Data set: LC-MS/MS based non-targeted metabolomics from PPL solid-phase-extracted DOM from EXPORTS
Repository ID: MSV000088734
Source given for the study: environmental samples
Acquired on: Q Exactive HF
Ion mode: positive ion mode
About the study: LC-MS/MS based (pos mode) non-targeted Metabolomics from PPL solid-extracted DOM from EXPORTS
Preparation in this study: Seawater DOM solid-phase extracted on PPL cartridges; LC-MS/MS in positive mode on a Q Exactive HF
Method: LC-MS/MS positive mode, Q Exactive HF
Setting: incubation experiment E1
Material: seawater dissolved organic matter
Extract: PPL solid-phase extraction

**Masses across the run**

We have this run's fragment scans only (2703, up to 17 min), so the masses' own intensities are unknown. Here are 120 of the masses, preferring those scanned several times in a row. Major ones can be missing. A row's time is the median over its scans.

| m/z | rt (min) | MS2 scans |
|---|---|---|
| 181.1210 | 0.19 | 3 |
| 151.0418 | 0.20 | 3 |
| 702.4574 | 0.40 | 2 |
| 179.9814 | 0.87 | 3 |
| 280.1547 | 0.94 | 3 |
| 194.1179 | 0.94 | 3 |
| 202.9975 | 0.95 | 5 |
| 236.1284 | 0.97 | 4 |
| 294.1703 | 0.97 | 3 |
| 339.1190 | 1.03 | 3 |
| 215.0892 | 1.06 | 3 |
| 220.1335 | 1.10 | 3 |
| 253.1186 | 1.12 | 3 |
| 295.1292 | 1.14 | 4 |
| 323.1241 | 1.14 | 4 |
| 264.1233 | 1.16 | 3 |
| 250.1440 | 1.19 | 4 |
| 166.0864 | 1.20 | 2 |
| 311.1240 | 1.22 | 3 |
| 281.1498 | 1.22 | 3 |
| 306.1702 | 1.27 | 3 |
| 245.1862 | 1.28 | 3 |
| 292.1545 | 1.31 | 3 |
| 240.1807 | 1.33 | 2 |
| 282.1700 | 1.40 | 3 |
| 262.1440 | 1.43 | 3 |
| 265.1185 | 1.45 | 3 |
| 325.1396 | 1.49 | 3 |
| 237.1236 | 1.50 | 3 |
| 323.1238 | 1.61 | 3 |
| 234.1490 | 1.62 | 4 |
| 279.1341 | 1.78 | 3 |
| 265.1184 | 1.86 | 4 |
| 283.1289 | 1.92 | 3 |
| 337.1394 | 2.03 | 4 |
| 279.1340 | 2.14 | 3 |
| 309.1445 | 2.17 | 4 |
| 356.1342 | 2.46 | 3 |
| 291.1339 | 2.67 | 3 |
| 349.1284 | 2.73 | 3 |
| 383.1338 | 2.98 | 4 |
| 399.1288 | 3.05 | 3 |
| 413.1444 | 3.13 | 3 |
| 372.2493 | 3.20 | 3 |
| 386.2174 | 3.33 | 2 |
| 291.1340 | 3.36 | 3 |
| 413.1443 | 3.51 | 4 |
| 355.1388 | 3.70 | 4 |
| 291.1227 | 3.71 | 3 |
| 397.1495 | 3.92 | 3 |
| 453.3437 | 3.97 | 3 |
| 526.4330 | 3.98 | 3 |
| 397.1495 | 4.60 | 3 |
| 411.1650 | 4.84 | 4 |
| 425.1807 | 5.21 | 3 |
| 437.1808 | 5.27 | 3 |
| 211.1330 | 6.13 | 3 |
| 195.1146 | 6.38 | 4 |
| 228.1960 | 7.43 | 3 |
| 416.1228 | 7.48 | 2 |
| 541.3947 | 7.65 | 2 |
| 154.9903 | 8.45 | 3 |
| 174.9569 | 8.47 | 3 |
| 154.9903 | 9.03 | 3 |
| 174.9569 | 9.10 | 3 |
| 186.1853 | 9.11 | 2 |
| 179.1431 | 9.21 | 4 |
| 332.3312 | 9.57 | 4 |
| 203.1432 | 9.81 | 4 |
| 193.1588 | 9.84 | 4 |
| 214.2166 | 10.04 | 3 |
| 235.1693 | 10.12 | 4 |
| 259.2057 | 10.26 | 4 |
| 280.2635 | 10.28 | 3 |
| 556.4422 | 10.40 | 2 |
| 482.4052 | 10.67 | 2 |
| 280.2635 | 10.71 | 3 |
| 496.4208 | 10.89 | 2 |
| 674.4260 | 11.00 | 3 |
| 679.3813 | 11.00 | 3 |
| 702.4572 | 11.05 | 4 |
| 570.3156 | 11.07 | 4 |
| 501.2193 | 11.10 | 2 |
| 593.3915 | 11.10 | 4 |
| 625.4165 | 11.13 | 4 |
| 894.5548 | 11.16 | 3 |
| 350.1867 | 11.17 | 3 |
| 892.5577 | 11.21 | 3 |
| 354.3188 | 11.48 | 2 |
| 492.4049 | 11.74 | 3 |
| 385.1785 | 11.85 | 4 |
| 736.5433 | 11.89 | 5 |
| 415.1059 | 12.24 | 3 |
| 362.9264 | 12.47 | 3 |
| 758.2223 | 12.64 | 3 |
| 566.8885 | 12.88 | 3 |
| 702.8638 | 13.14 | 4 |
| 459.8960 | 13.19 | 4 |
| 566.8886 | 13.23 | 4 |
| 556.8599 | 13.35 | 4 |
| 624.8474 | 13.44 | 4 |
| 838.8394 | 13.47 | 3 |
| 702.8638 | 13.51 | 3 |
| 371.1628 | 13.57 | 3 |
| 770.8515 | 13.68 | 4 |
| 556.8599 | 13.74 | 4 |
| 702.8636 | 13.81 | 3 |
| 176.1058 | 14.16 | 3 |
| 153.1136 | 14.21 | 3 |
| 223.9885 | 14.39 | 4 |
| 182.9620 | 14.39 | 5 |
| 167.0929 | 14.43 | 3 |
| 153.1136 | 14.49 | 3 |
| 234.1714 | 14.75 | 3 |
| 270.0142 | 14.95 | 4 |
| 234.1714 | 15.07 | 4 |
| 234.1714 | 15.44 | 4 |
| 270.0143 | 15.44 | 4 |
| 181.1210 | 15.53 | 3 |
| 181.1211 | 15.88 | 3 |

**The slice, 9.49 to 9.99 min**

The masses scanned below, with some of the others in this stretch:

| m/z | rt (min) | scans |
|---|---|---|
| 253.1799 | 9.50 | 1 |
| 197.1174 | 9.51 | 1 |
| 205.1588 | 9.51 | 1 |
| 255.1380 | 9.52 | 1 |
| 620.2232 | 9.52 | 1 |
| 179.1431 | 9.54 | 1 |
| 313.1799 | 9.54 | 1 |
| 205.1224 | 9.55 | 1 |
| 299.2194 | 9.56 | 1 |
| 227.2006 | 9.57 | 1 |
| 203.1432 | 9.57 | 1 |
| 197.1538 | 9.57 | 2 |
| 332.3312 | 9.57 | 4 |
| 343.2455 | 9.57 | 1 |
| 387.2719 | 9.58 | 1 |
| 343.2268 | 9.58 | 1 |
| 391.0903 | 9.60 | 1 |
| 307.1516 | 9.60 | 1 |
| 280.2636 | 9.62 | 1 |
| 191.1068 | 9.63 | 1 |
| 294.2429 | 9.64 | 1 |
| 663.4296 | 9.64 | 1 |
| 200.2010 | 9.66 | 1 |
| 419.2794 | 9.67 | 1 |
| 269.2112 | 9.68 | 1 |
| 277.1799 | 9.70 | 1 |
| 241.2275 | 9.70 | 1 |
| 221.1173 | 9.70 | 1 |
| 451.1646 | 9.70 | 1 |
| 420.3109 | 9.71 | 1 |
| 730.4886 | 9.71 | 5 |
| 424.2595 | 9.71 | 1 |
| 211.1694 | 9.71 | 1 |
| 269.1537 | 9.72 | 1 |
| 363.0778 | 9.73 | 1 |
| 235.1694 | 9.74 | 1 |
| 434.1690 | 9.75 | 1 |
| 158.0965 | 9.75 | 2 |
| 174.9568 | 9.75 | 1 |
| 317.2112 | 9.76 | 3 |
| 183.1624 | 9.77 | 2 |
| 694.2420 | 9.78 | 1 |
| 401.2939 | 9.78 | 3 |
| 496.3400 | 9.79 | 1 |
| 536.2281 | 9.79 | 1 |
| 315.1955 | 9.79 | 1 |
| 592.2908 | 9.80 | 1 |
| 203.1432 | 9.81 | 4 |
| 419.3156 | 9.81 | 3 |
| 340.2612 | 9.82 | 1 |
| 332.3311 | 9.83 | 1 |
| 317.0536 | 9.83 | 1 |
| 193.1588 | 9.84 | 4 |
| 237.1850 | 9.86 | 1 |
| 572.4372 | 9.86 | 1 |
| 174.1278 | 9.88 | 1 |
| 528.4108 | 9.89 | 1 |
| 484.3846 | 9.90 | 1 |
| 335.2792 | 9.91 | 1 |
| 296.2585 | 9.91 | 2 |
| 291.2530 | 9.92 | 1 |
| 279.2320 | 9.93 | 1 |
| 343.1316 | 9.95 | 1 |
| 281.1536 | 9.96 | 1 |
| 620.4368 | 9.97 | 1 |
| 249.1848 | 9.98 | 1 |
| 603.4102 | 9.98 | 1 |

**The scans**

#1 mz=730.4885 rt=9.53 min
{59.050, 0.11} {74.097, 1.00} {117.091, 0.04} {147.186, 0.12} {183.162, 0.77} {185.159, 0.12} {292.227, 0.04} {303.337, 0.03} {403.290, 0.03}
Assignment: Low-mass fragments fit 74.097 C4H12N+. Ranked ion formulas (unconfirmed): C42H68NO9+, score 0.50. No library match.

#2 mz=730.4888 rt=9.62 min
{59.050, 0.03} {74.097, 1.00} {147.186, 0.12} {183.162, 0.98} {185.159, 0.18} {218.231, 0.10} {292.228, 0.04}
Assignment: Low-mass fragments fit 74.097 C4H12N+. Ranked ion formulas (unconfirmed): C42H68NO9+, score 0.46. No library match.

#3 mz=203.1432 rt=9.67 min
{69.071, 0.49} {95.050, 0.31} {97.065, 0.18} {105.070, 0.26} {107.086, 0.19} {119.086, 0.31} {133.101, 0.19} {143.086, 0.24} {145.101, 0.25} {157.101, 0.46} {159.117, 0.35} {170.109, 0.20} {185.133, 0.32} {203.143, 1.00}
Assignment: Ion formula C14H19O+; adduct and structure open.
Peak assignments: 69.071 = C5H9+ | 95.050 = C6H7O+ | 97.065 = C6H9O+ | 105.070 = C8H9+ loss of C6H10O | 107.086 = C8H11+ loss of C6H8O | 119.086 = C9H11+ loss of C5H8O | 133.101 = C10H13+ loss of C4H6O | 143.086 = C11H11+ loss of C3H8O | 145.101 = C11H13+ loss of C3H6O | 157.101 = C12H13+ loss of C2H6O | 159.117 = C12H15+ loss of C2H4O | 170.109 = C13H14+• | 185.133 = C14H17+ loss of H2O | 203.143 = precursor

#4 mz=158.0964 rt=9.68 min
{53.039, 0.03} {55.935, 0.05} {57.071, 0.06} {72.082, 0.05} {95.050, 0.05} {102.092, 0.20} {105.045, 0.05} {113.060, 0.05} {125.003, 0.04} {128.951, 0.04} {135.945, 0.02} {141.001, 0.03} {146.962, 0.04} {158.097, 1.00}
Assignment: No confident formula. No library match.

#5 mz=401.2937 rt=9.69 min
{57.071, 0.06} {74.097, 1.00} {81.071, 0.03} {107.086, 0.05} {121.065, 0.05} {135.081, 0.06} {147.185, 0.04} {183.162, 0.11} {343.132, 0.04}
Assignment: Low-mass fragments fit 135.081 C9H11O+, 74.097 C4H12N+, 57.071 C4H9+. No confident formula. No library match.

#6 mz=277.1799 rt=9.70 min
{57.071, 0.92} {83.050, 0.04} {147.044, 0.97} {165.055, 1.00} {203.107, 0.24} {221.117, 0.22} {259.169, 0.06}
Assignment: Likely 3,5-Di-tert-butyl-4-hydroxycinnamic acid, (E)-, CC(C)(C)c1cc(C=CC(=O)O)cc(C(C)(C)C)c1O (C17H24O3, [M+H]+).
Chance of each structure for C17H24O3 [M+H]+: 3,5-Di-tert-butyl-4-hydroxycinnamic acid, (E)-, CC(C)(C)c1cc(C=CC(=O)O)cc(C(C)(C)C)c1O, p=0.71 | 6,8-ditert-butyl-2-hydroxy-2,3-dihydrochromen-4-one, CC(C)(C)c1cc2c(c(C(C)(C)C)c1)OC(O)CC2=O, p=0.04 | not listed, p=0.25
Peak assignments: 57.071 = C4H9+ from *C(C)(C)C | 83.050 = C5H7O+ | 147.044 = C9H7O2+ coumaroyl acylium | 165.055 = C9H9O3+ | 203.107 = C13H15O2+ loss of C4H10O | 221.117 = C13H17O3+ from *c1cc(C=CC(=O)O)cc(C(C)(C)C)c1O

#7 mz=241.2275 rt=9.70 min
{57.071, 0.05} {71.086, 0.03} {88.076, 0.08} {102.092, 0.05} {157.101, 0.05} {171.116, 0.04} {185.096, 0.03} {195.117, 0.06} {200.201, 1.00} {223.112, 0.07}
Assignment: Ion formula C14H29N2O+; adduct and structure open.
Peak assignments: 57.071 = C4H9+ | 88.076 = C4H10NO+ | 102.092 = C5H12NO+ | 200.201 = C12H26NO+ loss of C2H3N

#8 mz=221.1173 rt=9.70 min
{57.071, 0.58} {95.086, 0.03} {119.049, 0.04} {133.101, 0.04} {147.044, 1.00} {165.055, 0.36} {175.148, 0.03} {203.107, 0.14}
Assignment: Ion formula C13H17O3+; adduct and structure open. Likely class: Cinnamic acids and derivatives.
Peak assignments: 57.071 = C4H9+ | 119.049 = C8H7O+ | 147.044 = C9H7O2+ loss of C4H10O | 165.055 = C9H9O3+ loss of C4H8 | 203.107 = C13H15O2+ loss of H2O

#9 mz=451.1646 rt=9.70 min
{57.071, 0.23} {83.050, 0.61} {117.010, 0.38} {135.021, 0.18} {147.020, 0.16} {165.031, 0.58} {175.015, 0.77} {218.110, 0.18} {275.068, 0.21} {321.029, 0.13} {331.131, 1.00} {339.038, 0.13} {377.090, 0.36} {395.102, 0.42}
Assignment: Tentative composition C19H33O8P2+.
Peak assignments: 57.071 = C4H9+ | 83.050 = C5H7O+ | 135.021 = C4H8O3P+ | 147.020 = C5H8O3P+ | 165.031 = C5H10O4P+ | 175.015 = C6H8O4P+ | 218.110 = C17H14+• | 321.029 = C11H15O7P2+ | 395.102 = C15H25O8P2+ loss of C4H8

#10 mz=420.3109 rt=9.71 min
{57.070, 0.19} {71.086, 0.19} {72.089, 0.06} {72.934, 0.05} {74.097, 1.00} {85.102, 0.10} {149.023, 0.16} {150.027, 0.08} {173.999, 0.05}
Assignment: Ion formula C25H42NO4+; adduct and structure open.
Peak assignments: 57.070 = C4H9+ | 71.086 = C5H11+ | 74.097 = C4H12N+ | 85.102 = C6H13+

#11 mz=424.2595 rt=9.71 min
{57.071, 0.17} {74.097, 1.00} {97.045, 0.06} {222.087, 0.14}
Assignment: Tentative composition C25H34N3O3+.
Peak assignments: 57.071 = C4H9+ | 74.097 = C4H12N+ | 222.087 = C10H12N3O3+

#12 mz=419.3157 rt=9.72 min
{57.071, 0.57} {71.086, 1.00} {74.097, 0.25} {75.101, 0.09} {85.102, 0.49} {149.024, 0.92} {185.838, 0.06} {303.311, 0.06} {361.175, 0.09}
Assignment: C26H43O4+; most likely C26H42O4 as [M+H]+. No structure assigned. Likely class: Benzene and substituted derivatives.
Peak assignments: 57.071 = C4H9+ | 71.086 = C5H11+ | 85.102 = C6H13+ | 149.024 = C8H5O3+

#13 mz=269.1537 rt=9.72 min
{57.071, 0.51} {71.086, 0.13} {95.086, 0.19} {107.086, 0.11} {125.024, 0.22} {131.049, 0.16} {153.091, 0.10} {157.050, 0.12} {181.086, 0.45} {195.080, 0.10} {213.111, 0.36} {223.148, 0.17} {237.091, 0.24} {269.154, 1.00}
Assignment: Tentative composition C18H21O2+.
Peak assignments: 57.071 = C4H9+ | 71.086 = C5H11+ | 95.086 = C7H11+ | 107.086 = C8H11+ | 131.049 = C9H7O+ | 153.091 = C9H13O2+ | 195.080 = C14H11O+ loss of C4H10O | 223.148 = C17H19+ loss of CH2O2 | 269.154 = precursor

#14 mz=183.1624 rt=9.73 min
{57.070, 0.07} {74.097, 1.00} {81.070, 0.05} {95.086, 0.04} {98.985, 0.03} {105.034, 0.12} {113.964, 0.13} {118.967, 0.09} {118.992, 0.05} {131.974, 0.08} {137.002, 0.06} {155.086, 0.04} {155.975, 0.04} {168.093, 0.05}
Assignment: Low-mass fragments fit 74.097 C4H12N+. No confident formula. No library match.

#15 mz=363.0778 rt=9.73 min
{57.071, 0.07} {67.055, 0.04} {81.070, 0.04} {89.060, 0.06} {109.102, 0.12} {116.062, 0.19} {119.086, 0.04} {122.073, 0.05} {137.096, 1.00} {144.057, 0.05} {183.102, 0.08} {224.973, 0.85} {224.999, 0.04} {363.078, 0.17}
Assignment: Low-mass fragments fit 137.096 C9H13O+, 109.102 C8H13+, 89.060 C4H9O2+, 57.071 C4H9+. No confident formula. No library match.

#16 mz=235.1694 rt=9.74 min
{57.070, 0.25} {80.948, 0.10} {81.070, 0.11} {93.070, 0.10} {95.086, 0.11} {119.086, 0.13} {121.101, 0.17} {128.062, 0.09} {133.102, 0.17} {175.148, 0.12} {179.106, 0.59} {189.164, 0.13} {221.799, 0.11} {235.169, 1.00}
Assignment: C15H23O2+; most likely C15H22O2 as [M+H]+. No structure assigned.
Chance of each structure for C15H22O2 [M+H]+: 2,5-ditert-butylbenzoic acid, CC(C)(C)c1ccc(C(C)(C)C)c(C(=O)O)c1, p=0.04 | 3,5-Ditert-butyl-4-hydroxybenzaldehyde, CC(C)(C)c1cc(C=O)cc(C(C)(C)C)c1O, p=0.04 | 3,5-Di-tert-butylsalicylaldehyde, CC(C)(C)c1cc(C=O)c(O)c(C(C)(C)C)c1, p=0.04 | not listed, p=0.88
Peak assignments: 57.070 = C4H9+ | 81.070 = C6H9+ | 93.070 = C7H9+ | 95.086 = C7H11+ | 119.086 = C9H11+ | 121.101 = C9H13+ | 128.062 = C10H8+• | 133.102 = C10H13+ | 175.148 = C13H19+ loss of C2H4O2 | 179.106 = C11H15O2+ loss of C4H8 | 189.164 = C14H21+ loss of CH2O2 | 235.169 = precursor

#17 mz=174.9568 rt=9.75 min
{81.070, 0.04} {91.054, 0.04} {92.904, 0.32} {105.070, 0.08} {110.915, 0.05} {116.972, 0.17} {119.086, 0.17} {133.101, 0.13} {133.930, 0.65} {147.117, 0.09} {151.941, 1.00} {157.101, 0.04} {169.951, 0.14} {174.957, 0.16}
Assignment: Likely inorganic or metal-containing ion.

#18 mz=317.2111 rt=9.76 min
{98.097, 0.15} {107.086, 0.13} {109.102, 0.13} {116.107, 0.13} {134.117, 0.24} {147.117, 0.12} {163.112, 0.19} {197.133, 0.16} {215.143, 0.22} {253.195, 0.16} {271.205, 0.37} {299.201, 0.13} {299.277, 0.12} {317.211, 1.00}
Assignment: C20H29O3+; most likely C20H28O3 as [M+H]+. No structure assigned.
Chance of each structure for C20H28O3 [M+H]+: CC(C)C1C=CC2=C(CCC3C(C)(C(=O)O)CCCC23C)C1=O, p=0.07 | C=CC1(C)C=C2C(=O)CC3C(C)(C(=O)O)CCCC3(C)C2CC1, p=0.06 | C=CC1(C)CCC2=C(CCC3C(C)(C(=O)O)CCCC23C)C1=O, p=0.04 | C=CC1(C)CC2CCC3C(C)(C(=O)O)CCCC3(C)C2=CC1=O, p=0.04 | not listed, p=0.79
Peak assignments: 107.086 = C8H11+ | 109.102 = C8H13+ | 147.117 = C11H15+ | 163.112 = C11H15O+ | 197.133 = C15H17+ | 215.143 = C15H19O+ | 253.195 = C19H25+ loss of CH2O2 + H2O | 299.201 = C20H27O2+ loss of H2O | 317.211 = precursor

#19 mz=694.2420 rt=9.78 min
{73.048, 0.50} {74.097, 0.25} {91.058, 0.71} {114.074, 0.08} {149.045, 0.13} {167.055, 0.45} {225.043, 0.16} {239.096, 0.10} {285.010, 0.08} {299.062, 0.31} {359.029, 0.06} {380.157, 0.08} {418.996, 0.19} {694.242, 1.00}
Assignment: Low-mass fragments fit 149.045 C5H9O5+, 74.097 C4H12N+. No confident formula. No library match.

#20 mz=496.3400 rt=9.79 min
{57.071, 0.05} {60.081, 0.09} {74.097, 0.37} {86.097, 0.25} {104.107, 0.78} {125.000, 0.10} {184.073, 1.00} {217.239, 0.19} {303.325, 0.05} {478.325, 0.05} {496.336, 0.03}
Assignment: lysophosphatidylcholine; LPC 16:0; C24H50NO7P; [M+H]+.
Peak assignments: 57.071 = C4H9+ | 60.081 = C3H10N+ | 74.097 = C4H12N+ | 86.097 = C5H12N+ | 104.107 = C5H14NO+ | 125.000 = C2H6O4P+ | 184.073 = C5H15NO4P+ | 496.336 = precursor

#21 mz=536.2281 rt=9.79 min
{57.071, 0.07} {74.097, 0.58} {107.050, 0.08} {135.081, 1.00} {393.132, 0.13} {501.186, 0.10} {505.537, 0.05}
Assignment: Ranked ion formulas (unconfirmed): C30H34NO8+, score 0.57. Top candidate: [M+H]+ of C30H33NO8. Under C30H34NO8+: peaks explained: 135.081 C9H11O+, 107.050 C7H7O+, 74.097 C4H12N+, 57.071 C4H9+. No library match.

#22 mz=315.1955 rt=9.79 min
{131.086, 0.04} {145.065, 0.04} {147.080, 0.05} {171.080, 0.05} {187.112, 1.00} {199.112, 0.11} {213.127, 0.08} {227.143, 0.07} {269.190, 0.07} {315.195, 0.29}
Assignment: [M+H]+ of C20H26O3; best candidate, uncertain: CC(C)c1ccc2c(c1)C(=O)CC1C(C)(C(=O)O)CCCC21C. Likely class: Prenol lipids.
Chance of each structure for C20H26O3 [M+H]+: CC(C)c1ccc2c(c1)C(=O)CC1C(C)(C(=O)O)CCCC21C, p=0.68 | CC(C)c1ccc2c(c1)C(=O)CC1C(C)(C)CCCC21C(=O)O, p=0.06 | CC(C)c1ccc2c(c1)C(=O)CC1C(C)(OC=O)CCCC21C, p=0.05 | CC(C)c1ccc2c(c1)CC(=O)C1C(C)(C(=O)O)CCCC21C, p=0.04 | CC(C)c1ccc2c(c1)C(=O)CC1(C)C(C(=O)O)CCCC21C, p=0.04 | not listed, p=0.13
Peak assignments: 145.065 = C10H9O+ | 147.080 = C10H11O+ | 171.080 = C12H11O+ | 187.112 = C13H15O+ | 199.112 = C14H15O+ | 213.127 = C15H17O+ | 227.143 = C16H19O+ loss of C4H8O2 | 315.195 = precursor

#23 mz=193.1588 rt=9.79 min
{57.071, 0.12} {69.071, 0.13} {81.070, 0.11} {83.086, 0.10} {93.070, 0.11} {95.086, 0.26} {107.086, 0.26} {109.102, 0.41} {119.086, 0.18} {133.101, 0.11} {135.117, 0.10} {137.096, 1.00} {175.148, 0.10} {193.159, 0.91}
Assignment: C13H21O+; most likely C13H20O as [M+H]+. No structure assigned.
Chance of each structure for C13H20O [M+H]+: beta-ionone, CC(=O)C=CC1=C(C)CCCC1(C)C, p=0.29 | 2-methyl-3-(2,6,6-trimethylcyclohex-2-en-1-yl)prop-2-enal, CC(C=O)=CC1C(C)=CCCC1(C)C, p=0.04 | 3a,6-dimethyl-6a-propan-2-yl-3,4-dihydro-1H-pentalen-2-one, CC1=CCC2(C)CC(=O)CC12C(C)C, p=0.04 | CC(C)=C1CCC2(C)CC(=O)CC12C, p=0.03 | not listed, p=0.60
Peak assignments: 57.071 = C4H9+ | 69.071 = C5H9+ | 81.070 = C6H9+ | 83.086 = C6H11+ | 93.070 = C7H9+ | 95.086 = C7H11+ loss of C6H10O | 107.086 = C8H11+ loss of C5H10O | 109.102 = C8H13+ loss of C5H8O | 119.086 = C9H11+ loss of C4H10O | 133.101 = C10H13+ loss of C3H8O | 135.117 = C10H15+ loss of C3H6O | 137.096 = C9H13O+ loss of C4H8 | 175.148 = C13H19+ loss of H2O | 193.159 = precursor

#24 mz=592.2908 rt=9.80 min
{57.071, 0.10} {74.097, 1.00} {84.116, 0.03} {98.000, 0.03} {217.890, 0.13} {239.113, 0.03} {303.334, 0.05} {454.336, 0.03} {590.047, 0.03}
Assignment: Ranked ion formulas (unconfirmed): C34H42NO8+, score 0.55. Top candidate: [M+H]+ of C34H41NO8. Under C34H42NO8+: peaks explained: 74.097 C4H12N+, 57.071 C4H9+. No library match.

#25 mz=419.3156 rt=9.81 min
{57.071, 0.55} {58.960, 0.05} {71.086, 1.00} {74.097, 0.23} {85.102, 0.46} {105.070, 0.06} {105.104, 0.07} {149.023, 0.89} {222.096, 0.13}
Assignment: C26H43O4+; most likely C26H42O4 as [M+H]+. No structure assigned.
Peak assignments: 57.071 = C4H9+ | 71.086 = C5H11+ | 85.102 = C6H13+ | 105.070 = C8H9+ | 149.023 = C8H5O3+

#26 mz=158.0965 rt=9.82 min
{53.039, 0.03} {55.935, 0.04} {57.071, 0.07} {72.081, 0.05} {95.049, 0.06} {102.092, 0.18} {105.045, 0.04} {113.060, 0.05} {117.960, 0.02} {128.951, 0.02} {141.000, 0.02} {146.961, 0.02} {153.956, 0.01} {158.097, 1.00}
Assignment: Tentative composition C11H12N+. May be an in-source fragment.

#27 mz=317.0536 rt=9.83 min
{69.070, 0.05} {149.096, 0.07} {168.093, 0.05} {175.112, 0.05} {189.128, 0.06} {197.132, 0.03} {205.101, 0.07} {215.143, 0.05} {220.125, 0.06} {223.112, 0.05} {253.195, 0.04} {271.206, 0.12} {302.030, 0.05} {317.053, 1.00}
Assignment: Low-mass fragments fit 69.070 C5H9+. No confident formula. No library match.

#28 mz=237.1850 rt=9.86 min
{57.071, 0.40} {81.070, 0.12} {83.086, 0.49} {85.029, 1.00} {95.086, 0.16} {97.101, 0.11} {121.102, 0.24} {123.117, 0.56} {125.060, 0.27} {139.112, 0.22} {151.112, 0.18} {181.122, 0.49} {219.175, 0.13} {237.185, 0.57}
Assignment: Ion formula C15H25O2+; adduct and structure open.
Peak assignments: 57.071 = C4H9+ | 81.070 = C6H9+ | 83.086 = C6H11+ | 85.029 = C4H5O2+ | 95.086 = C7H11+ | 97.101 = C7H13+ | 121.102 = C9H13+ | 123.117 = C9H15+ | 125.060 = C7H9O2+ | 139.112 = C9H15O+ loss of C6H10O | 151.112 = C10H15O+ loss of C5H10O | 181.122 = C11H17O2+ loss of C4H8 | 219.175 = C15H23O+ loss of H2O | 237.185 = precursor

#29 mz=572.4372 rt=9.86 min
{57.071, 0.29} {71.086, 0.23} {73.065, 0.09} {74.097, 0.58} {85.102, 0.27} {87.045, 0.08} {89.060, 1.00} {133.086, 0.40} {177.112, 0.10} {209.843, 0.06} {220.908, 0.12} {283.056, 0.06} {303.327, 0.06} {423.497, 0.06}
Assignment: Ion formula C28H62NO10+; adduct and structure open.
Peak assignments: 57.071 = C4H9+ | 71.086 = C5H11+ | 73.065 = C4H9O+ | 85.102 = C6H13+ | 87.045 = C4H7O2+ | 89.060 = C4H9O2+ | 133.086 = C6H13O3+ | 177.112 = C8H17O4+

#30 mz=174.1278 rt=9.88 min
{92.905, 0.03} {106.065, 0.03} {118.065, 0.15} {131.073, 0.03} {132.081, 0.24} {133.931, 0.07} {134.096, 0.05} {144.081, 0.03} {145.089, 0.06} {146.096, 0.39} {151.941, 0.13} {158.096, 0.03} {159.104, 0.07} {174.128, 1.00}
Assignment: Ion formula C12H16N+; adduct and structure open.
Chance of each structure for C12H15N [M+H]+: 2,2,4-Trimethyl-1,2-dihydroquinoline, CC1=CC(C)(C)Nc2ccccc21, p=0.27 | 4,4-dimethyl-2-methylidene-1,3-dihydroquinoline, C=C1CC(C)(C)c2ccccc2N1, p=0.17 | not listed, p=0.56
Peak assignments: 106.065 = C7H8N+ loss of C5H8 | 118.065 = C8H8N+ loss of C4H8 | 132.081 = C9H10N+ loss of C3H6 | 134.096 = C9H12N+ loss of C3H4 | 144.081 = C10H10N+ loss of C2H6 | 145.089 = C10H11N+• | 146.096 = C10H12N+ loss of C2H4 | 158.096 = C11H12N+ loss of CH4 | 159.104 = C11H13N+• | 174.128 = precursor

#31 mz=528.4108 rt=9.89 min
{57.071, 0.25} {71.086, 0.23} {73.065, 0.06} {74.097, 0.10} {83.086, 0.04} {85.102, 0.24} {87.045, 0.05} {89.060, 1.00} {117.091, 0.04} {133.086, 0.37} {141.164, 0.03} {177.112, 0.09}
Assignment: Likely CCCCCCCCCCOCCOCCOCCOCCOCCOCCOCCOCCO or a close isomer (C26H54O9, [M+NH4]+).
Peak assignments: 57.071 = C4H9+ | 71.086 = C5H11+ | 73.065 = C4H9O+ | 85.102 = C6H13+ | 87.045 = C4H7O2+ | 89.060 = C4H9O2+ | 133.086 = C6H13O3+ | 177.112 = C8H17O4+

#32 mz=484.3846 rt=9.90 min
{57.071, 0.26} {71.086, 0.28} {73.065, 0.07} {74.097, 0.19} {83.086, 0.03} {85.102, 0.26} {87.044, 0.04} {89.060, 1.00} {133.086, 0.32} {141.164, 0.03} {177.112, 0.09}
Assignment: [M+NH4]+ of C24H50O8; a weak lead is CCCCCCCCCCOCCOCCOCCOCCOCCOCCOCCO or something close to it. Likely class: Organooxygen compounds.
Peak assignments: 57.071 = C4H9+ | 71.086 = C5H11+ | 73.065 = C4H9O+ | 85.102 = C6H13+ | 87.044 = C4H7O2+ | 89.060 = C4H9O2+ | 133.086 = C6H13O3+ | 177.112 = C8H17O4+

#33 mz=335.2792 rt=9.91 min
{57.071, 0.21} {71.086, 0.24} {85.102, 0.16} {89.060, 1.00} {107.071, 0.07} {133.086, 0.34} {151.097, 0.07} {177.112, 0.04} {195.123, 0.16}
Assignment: [M+H]+ of C18H38O5; a weak lead is 2-[2-[2-(2-decoxyethoxy)ethoxy]ethoxy]ethanol, CCCCCCCCCCOCCOCCOCCOCCO or something close to it.
Peak assignments: 57.071 = C4H9+ | 71.086 = C5H11+ | 85.102 = C6H13+ | 107.071 = C4H11O3+ | 151.097 = C6H15O4+ | 195.123 = C8H19O5+

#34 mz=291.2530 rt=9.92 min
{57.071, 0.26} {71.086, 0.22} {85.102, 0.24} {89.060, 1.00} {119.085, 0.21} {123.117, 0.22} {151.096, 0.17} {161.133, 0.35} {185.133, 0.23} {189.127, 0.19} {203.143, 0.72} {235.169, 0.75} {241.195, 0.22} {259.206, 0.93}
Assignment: [M+H]+ of C16H34O4; a weak lead is 2-[2-(2-decoxyethoxy)ethoxy]ethanol, CCCCCCCCCCOCCOCCOCCO or something close to it.

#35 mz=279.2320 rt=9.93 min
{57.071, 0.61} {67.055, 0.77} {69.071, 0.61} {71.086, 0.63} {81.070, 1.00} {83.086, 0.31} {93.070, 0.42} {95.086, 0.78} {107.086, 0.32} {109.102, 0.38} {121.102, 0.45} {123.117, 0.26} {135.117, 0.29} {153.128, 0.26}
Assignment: Ion formula C18H31O2+; adduct and structure open.
Peak assignments: 57.071 = C4H9+ | 67.055 = C5H7+ | 69.071 = C5H9+ | 71.086 = C5H11+ | 81.070 = C6H9+ | 83.086 = C6H11+ | 93.070 = C7H9+ | 95.086 = C7H11+ | 107.086 = C8H11+ | 109.102 = C8H13+ | 121.102 = C9H13+ | 123.117 = C9H15+ | 135.117 = C10H15+ | 153.128 = C10H17O+

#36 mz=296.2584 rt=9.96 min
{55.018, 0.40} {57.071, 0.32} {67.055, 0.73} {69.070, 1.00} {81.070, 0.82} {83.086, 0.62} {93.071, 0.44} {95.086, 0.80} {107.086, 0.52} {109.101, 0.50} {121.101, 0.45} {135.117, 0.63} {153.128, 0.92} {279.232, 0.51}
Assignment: Ion formula C18H34NO2+; adduct and structure open.
Peak assignments: 55.018 = C3H3O+ | 57.071 = C4H9+ | 67.055 = C5H7+ | 69.070 = C5H9+ | 81.070 = C6H9+ | 83.086 = C6H11+ | 93.071 = C7H9+ | 95.086 = C7H11+ | 107.086 = C8H11+ | 109.101 = C8H13+ | 121.101 = C9H13+ | 135.117 = C10H15+ | 153.128 = C10H17O+

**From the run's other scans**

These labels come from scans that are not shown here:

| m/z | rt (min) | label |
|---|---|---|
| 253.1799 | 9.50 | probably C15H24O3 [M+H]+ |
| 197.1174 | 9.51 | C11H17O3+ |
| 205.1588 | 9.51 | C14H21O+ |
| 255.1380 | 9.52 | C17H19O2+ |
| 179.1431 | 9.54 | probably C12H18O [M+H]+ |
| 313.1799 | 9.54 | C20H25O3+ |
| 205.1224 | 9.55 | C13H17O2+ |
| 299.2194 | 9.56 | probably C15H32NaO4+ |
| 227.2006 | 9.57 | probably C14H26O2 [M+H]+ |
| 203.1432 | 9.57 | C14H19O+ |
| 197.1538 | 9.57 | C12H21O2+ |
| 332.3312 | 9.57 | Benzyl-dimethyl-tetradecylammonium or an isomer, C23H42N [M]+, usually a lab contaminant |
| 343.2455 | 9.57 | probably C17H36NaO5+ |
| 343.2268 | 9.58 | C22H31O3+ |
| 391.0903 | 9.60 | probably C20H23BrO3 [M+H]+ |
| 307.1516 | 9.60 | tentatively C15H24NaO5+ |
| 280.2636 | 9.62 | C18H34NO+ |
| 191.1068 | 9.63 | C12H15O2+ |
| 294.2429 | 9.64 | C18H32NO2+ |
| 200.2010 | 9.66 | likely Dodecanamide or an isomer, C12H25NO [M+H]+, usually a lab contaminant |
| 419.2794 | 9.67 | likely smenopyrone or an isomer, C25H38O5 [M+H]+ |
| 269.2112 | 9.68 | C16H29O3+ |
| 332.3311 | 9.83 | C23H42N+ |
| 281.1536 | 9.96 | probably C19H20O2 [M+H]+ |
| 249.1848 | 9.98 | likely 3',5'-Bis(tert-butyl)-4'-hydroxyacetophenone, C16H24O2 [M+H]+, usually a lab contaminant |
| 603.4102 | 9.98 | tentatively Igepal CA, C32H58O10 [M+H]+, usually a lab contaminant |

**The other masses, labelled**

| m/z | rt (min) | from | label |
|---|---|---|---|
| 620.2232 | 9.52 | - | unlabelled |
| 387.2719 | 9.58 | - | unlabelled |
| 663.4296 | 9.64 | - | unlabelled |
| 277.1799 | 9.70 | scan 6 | likely 3,5-Di-tert-butyl-4-hydroxycinnamic acid, (E)-, C17H24O3 [M+H]+, usually a lab contaminant |
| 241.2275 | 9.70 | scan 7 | C14H29N2O+ |
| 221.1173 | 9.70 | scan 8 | C13H17O3+ |
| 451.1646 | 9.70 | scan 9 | tentatively C19H33O8P2+ |
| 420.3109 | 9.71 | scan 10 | C25H42NO4+ |
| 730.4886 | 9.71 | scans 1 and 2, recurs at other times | unlabelled (perhaps background, or a peak's tail) |
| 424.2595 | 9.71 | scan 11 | tentatively C25H34N3O3+ |
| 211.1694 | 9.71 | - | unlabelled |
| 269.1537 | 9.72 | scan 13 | tentatively C18H21O2+ |
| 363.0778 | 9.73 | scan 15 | unlabelled |
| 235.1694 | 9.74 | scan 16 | probably C15H22O2 [M+H]+ |
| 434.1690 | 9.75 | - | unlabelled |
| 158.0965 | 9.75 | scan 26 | tentatively C11H12N+ |
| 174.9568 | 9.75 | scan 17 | probably an inorganic or metal-containing ion |
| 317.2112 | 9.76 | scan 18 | probably C20H28O3 [M+H]+ |
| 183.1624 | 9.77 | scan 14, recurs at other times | unlabelled (perhaps background, or a peak's tail) |
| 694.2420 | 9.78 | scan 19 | unlabelled |
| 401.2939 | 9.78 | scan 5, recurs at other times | unlabelled (perhaps background, or a peak's tail) |
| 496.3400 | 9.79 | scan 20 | LPC 16:0, C24H50NO7P [M+H]+ |
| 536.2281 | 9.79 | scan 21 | unlabelled |
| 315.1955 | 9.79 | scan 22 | tentatively CC(C)c1ccc2c(c1)C(=O)CC1C(C)(C(=O)O)CCCC21C, C20H26O3 [M+H]+ |
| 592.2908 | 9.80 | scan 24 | unlabelled |
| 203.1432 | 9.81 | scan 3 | C14H19O+ |
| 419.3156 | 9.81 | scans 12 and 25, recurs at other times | probably C26H42O4 [M+H]+ (perhaps background, or a peak's tail) |
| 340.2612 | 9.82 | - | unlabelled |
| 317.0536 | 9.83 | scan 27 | unlabelled |
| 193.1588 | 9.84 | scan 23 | probably C13H20O [M+H]+ |
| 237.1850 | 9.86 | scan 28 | C15H25O2+ |
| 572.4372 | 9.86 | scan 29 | C28H62NO10+ |
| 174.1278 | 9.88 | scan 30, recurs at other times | C12H16N+ (perhaps background, or a peak's tail) |
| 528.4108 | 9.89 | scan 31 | likely CCCCCCCCCCOCCOCCOCCOCCOCCOCCOCCOCCO or an isomer, C26H54O9 [M+NH4]+, usually a lab contaminant |
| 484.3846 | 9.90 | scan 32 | tentatively CCCCCCCCCCOCCOCCOCCOCCOCCOCCOCCO or an isomer, C24H50O8 [M+NH4]+, usually a lab contaminant |
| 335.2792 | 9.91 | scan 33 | tentatively 2-[2-[2-(2-decoxyethoxy)ethoxy]ethoxy]ethanol or an isomer, C18H38O5 [M+H]+, usually a lab contaminant |
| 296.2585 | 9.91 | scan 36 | C18H34NO2+ |
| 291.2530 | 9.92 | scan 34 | tentatively 2-[2-(2-decoxyethoxy)ethoxy]ethanol or an isomer, C16H34O4 [M+H]+, usually a lab contaminant |
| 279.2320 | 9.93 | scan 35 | C18H31O2+ |
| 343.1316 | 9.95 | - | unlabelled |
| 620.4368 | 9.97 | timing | probably [M+NH4]+ of the molecule that gives 603.4102 (tentatively Igepal CA), usually a lab contaminant |

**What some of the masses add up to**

- At 9.98 min, 2 masses probably come from one molecule, tentatively Igepal CA (C32H58O10), usually a lab contaminant: 603.4102 [M+H]+ and 620.4368 [M+NH4]+.